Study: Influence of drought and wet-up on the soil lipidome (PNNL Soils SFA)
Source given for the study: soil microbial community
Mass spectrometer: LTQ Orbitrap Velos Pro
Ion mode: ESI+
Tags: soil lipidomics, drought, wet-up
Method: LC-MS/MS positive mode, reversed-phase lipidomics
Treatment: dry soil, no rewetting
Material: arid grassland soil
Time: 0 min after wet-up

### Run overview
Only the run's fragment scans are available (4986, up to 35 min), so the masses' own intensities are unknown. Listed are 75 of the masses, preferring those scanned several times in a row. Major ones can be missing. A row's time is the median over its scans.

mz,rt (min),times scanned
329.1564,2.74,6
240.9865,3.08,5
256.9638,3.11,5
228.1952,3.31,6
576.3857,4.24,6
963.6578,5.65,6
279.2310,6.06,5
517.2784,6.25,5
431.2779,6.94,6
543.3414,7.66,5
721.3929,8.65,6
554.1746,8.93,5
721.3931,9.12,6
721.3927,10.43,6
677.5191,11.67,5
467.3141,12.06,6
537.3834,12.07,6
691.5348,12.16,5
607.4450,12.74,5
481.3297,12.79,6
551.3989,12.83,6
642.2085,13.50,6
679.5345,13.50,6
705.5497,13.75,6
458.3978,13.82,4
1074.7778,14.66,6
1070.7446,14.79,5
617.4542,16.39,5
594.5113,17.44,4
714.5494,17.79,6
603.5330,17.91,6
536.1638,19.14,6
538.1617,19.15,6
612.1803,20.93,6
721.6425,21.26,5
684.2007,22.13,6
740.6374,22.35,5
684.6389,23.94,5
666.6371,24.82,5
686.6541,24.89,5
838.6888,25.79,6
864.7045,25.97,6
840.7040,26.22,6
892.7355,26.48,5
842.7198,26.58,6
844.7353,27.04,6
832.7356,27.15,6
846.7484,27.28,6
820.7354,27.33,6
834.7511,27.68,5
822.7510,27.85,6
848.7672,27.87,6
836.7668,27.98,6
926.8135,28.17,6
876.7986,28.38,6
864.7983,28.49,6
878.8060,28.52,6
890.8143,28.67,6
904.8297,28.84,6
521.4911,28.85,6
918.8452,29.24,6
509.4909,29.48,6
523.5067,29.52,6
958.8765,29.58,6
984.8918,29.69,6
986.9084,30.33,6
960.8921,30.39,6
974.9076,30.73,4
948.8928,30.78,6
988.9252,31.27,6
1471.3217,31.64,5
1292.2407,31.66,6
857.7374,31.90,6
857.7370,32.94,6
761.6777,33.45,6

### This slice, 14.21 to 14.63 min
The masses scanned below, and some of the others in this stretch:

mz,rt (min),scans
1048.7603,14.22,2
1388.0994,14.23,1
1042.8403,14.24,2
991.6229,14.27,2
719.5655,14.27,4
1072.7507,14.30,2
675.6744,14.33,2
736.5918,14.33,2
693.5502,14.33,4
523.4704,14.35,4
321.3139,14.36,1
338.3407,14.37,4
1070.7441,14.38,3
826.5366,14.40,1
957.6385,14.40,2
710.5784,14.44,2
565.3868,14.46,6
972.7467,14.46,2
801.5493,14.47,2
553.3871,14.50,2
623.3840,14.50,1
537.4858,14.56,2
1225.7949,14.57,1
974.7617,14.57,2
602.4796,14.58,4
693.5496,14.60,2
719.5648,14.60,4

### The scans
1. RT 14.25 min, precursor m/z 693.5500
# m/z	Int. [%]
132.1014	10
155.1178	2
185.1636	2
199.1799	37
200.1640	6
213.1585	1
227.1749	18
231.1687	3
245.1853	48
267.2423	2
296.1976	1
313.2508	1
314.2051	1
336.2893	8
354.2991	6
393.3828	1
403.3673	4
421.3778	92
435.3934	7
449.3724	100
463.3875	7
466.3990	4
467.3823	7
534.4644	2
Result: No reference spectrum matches. Tentative formulas, best first: C37H78N2O7P+ 0.12. Low-mass fragments fit 132.1014 C6H14NO2+.

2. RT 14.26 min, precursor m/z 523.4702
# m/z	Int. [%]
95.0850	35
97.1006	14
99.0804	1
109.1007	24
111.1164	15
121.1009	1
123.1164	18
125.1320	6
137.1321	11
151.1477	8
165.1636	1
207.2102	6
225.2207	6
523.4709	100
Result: Best ion formula, uncertain: C33H63O4+.
Assigned peaks: 95.0850 C7H11+ | 97.1006 C7H13+ | 109.1007 C8H13+ | 111.1164 C8H15+ | 123.1164 C9H15+ | 125.1320 C9H17+ | 137.1321 C10H17+ | 151.1477 C11H19+ | 207.2102 C15H27+ | 225.2207 C15H29O+ | 523.4709 precursor

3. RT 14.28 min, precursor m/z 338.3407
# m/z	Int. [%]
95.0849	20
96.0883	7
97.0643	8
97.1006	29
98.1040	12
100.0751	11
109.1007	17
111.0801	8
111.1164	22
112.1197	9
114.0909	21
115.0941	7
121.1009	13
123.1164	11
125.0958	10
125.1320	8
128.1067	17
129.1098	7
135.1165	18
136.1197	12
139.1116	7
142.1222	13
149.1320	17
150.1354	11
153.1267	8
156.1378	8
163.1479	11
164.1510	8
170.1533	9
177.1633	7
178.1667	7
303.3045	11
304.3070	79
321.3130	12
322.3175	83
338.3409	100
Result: The ion is C22H44NO+. (p = 0.92).
Assigned peaks: 95.0849 C7H11+ | 97.0643 C6H9O+ | 97.1006 C7H13+ | 100.0751 C5H10NO+ | 109.1007 C8H13+ | 111.0801 C7H11O+ | 111.1164 C8H15+ | 114.0909 C6H12NO+ | 121.1009 C9H13+ | 123.1164 C9H15+ | 125.0958 C8H13O+ | 125.1320 C9H17+ | 128.1067 C7H14NO+ | 135.1165 C10H15+ | 139.1116 C9H15O+ | 142.1222 C8H16NO+ | 149.1320 C11H17+ | 153.1267 C10H17O+ | 156.1378 C9H18NO+ | 163.1479 C12H19+ | 170.1533 C10H20NO+ | 177.1633 C13H21+ | 303.3045 C22H39+ | 321.3130 C22H41O+ | 338.3409 precursor

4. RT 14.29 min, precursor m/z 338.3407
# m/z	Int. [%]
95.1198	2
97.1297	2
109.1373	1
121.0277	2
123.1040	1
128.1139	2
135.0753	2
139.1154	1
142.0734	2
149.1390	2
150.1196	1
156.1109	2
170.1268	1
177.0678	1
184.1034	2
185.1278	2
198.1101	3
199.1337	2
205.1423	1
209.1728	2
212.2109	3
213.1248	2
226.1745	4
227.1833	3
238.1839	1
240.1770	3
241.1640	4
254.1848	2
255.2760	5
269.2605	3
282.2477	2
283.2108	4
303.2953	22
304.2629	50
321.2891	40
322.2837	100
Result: Best ion formula, uncertain: C22H44NO+. A better scan would help confirm this. Much of the strong signal is not assigned to this ion.

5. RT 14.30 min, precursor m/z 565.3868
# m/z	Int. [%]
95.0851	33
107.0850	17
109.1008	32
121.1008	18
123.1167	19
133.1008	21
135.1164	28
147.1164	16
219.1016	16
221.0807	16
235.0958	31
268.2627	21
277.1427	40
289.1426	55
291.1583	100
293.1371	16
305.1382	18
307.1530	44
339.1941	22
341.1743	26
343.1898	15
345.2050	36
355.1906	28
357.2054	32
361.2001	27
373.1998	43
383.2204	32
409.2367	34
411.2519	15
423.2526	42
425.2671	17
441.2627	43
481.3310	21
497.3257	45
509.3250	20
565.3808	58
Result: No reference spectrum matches. Tentative formulas, best first: C36H53O5+ 0.78. If C36H53O5+: fragments: 509.3250 C32H45O5+, 497.3257 C31H45O5+, 481.3310 C31H45O4+, 441.2627 C27H37O5+, 425.2671 C27H37O4+, 423.2526 C27H35O4+, 411.2519 C26H35O4+, 409.2367 C26H33O4+, 383.2204 C24H31O4+, 373.1998 C22H29O5+, 361.2001 C21H29O5+, 357.2054 C22H29O4+, 355.1906 C22H27O4+, 345.2050 C21H29O4+, 343.1898 C21H27O4+, 341.1743 C21H25O4+, 339.1941 C22H27O3+, 307.1530 C17H23O5+, 305.1382 C17H21O5+, 293.1371 C16H21O5+, 291.1583 C17H23O4+, 289.1426 C17H21O4+, 277.1427 C16H21O4+, 235.0958 C13H15O4+, 221.0807 C12H13O4+, 219.1016 C13H15O3+, 147.1164 C11H15+, 135.1164 C10H15+, 133.1008 C10H13+, 123.1167 C9H15+, 121.1008 C9H13+, 109.1008 C8H13+, 107.0850 C8H11+, 95.0851 C7H11+. Losses from the precursor: C4H8 to 509.3250, C5H8 to 497.3257.

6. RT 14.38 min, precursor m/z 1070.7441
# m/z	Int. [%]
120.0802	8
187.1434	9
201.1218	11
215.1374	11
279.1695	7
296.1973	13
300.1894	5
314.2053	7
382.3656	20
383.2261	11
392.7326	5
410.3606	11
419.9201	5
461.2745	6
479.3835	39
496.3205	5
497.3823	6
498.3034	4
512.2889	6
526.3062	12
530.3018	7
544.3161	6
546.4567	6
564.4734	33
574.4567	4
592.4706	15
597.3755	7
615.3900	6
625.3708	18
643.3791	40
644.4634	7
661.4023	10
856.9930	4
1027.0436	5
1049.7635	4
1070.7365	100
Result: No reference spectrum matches. No formula scored well. Low-mass fragments fit 120.0802 C8H10N+. Possible markers: 120.0802 (phenylalanine immonium).

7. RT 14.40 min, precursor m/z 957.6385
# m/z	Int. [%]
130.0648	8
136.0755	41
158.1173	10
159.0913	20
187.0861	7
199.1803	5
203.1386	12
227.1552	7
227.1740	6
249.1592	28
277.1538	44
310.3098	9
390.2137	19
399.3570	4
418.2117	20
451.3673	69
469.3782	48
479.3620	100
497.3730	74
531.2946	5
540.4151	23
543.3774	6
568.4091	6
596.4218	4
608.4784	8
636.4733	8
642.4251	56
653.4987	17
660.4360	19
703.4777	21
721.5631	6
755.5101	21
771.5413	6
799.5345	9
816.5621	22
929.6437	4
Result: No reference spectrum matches. No formula scored well. Low-mass fragments fit 159.0913 C10H11N2+, 158.1173 C8H16NO2+, 136.0755 C8H10NO+, 130.0648 C9H8N+. Possible markers: 159.0913 (tryptophan immonium), 136.0755 (tyrosine immonium).

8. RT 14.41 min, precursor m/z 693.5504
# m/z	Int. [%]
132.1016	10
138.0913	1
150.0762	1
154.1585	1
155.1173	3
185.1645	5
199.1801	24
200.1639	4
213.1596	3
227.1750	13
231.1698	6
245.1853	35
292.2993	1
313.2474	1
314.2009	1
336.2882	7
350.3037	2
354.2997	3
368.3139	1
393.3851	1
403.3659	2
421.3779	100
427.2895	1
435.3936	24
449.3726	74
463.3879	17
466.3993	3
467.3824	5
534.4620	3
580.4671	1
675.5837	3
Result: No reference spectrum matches. Tentative formulas, best first: C37H78N2O7P+ 0.22. Low-mass fragments fit 132.1016 C6H14NO2+.

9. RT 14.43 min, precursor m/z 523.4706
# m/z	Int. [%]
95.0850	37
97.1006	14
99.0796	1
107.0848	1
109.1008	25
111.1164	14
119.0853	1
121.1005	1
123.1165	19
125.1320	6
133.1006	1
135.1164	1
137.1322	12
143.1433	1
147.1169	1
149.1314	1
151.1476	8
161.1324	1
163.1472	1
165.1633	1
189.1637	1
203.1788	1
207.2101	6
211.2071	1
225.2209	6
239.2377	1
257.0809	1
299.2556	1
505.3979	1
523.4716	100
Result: The ion is C33H63O4+. (p = 0.96). Likely class: Glycerolipids.
Assigned peaks: 95.0850 C7H11+ | 97.1006 C7H13+ | 109.1008 C8H13+ | 111.1164 C8H15+ | 123.1165 C9H15+ | 125.1320 C9H17+ | 137.1322 C10H17+ | 151.1476 C11H19+ | 207.2101 C15H27+ | 225.2209 C15H29O+ | 523.4716 precursor

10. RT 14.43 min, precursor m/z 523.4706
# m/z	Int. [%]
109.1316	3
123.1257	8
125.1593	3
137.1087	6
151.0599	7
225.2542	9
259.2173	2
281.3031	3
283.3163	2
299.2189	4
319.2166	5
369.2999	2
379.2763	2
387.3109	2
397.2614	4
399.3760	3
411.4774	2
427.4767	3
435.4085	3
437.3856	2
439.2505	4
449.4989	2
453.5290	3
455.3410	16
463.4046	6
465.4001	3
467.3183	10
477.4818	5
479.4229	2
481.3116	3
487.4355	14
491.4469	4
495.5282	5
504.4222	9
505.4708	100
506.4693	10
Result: The ion is C33H63O4+. A better scan would help confirm this.

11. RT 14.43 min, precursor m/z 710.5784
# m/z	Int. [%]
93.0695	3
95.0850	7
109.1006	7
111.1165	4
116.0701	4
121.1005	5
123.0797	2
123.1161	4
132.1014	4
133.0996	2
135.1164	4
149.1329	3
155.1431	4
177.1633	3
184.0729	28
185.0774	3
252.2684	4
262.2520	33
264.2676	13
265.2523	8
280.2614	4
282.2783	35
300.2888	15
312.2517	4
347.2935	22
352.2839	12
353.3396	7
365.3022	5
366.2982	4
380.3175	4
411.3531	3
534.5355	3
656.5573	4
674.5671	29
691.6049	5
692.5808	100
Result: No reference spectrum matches. No formula scored well. Low-mass fragments fit 109.1006 C8H13+, 95.0850 C7H11+.

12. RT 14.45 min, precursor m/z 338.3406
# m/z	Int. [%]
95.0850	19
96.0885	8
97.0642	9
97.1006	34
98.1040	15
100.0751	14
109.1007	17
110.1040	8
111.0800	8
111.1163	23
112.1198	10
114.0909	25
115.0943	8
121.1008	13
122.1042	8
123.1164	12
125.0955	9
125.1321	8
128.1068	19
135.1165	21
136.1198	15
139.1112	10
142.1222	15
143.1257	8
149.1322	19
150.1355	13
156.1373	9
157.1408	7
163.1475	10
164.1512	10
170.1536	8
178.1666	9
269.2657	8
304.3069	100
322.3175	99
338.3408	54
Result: The ion is C22H44NO+.

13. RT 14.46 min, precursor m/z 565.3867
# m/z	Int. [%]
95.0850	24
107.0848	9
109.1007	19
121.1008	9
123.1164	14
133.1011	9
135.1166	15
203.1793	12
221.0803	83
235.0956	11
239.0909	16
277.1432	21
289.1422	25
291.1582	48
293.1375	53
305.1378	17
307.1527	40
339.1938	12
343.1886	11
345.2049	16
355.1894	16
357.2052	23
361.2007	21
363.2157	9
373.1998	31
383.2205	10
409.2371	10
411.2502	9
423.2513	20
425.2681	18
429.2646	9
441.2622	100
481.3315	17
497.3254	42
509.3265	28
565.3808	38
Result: Likely formula C36H52O5 ([M+H]+, ion C36H53O5+). (p = 0.88). Likely class: Prenol lipids.
Assigned peaks: 95.0850 C7H11+ | 107.0848 C8H11+ | 109.1007 C8H13+ | 121.1008 C9H13+ | 123.1164 C9H15+ | 133.1011 C10H13+ | 135.1166 C10H15+ | 203.1793 C15H23+ | 221.0803 C12H13O4+ | 235.0956 C13H15O4+ | 239.0909 C12H15O5+ | 277.1432 C16H21O4+ | 289.1422 C17H21O4+ | 291.1582 C17H23O4+ | 293.1375 C16H21O5+ | 305.1378 C17H21O5+ | 307.1527 C17H23O5+ | 339.1938 C22H27O3+ | 343.1886 C21H27O4+ | 345.2049 C21H29O4+ | 355.1894 C22H27O4+ | 357.2052 C22H29O4+ | 361.2007 C21H29O5+ | 363.2157 C21H31O5+ | 373.1998 C22H29O5+ | 383.2205 C24H31O4+ | 409.2371 C26H33O4+ | 411.2502 C26H35O4+ | 423.2513 C27H35O4+ | 425.2681 C27H37O4+ | 441.2622 C27H37O5+ | 481.3315 C31H45O4+ | 497.3254 C31H45O5+ | 509.3265 C32H45O5+ | 565.3808 precursor
Ranked candidates for C36H52O5 [M+H]+: CCC(C)C(=O)C12C(=O)C3=C(OC(C)(C)C4OC34)C(CC=C(C)C)(CC(CC=C(C)C)C1(C)CCC=C(C)C)C2=O (in silico) 11% | C=C(C)C=CCC1(C)C(CC=C(C)C)CC2(CC=C(C)C)C(=O)C3=C(OC(C(C)(C)O)C3)C1(C(=O)C(C)CC)C2=O (in silico) 3% | not listed 86%

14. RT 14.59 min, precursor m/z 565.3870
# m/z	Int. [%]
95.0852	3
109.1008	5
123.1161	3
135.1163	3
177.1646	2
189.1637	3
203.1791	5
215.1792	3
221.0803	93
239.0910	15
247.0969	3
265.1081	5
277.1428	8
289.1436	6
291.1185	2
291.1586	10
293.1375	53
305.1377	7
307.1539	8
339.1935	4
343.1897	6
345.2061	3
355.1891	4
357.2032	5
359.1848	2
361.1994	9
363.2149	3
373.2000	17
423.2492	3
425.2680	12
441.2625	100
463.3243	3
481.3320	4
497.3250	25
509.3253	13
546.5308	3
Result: Best ion formula, uncertain: C36H53O5+. (p = 0.81).
Assigned peaks: 109.1008 C8H13+ | 203.1791 C15H23+ | 221.0803 C12H13O4+ | 239.0910 C12H15O5+ | 277.1428 C16H21O4+ | 289.1436 C17H21O4+ | 291.1586 C17H23O4+ | 293.1375 C16H21O5+ | 305.1377 C17H21O5+ | 307.1539 C17H23O5+ | 339.1935 C22H27O3+ | 343.1897 C21H27O4+ | 355.1891 C22H27O4+ | 357.2032 C22H29O4+ | 361.1994 C21H29O5+ | 373.2000 C22H29O5+ | 425.2680 C27H37O4+ | 441.2625 C27H37O5+ | 497.3250 C31H45O5+ | 509.3253 C32H45O5+

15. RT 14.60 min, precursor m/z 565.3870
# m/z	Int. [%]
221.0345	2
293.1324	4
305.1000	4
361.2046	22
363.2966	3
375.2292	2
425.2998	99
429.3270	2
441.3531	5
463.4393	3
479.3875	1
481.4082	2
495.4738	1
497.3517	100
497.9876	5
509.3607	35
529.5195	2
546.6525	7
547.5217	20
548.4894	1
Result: Best ion formula, uncertain: C36H53O5+. A better scan would help confirm this. Much of the strong signal is not assigned to this ion.

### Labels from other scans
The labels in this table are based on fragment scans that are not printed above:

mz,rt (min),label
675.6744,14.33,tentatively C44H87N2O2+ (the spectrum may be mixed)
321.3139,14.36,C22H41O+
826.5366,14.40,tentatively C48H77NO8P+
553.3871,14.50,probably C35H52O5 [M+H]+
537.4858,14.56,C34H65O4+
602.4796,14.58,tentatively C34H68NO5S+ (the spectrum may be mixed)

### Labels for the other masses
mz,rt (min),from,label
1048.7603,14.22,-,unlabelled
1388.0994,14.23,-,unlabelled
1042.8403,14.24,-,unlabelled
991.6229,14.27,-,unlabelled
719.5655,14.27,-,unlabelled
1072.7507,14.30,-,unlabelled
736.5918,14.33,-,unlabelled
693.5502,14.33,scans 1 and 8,unlabelled
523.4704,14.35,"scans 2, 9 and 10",tentatively C33H63O4+
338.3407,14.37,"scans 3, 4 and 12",C22H44NO+
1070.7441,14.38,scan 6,unlabelled
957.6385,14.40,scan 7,unlabelled
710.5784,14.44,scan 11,unlabelled
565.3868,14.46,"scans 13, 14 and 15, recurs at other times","probably C36H52O5 [M+H]+ (perhaps background, or a peak's tail)"
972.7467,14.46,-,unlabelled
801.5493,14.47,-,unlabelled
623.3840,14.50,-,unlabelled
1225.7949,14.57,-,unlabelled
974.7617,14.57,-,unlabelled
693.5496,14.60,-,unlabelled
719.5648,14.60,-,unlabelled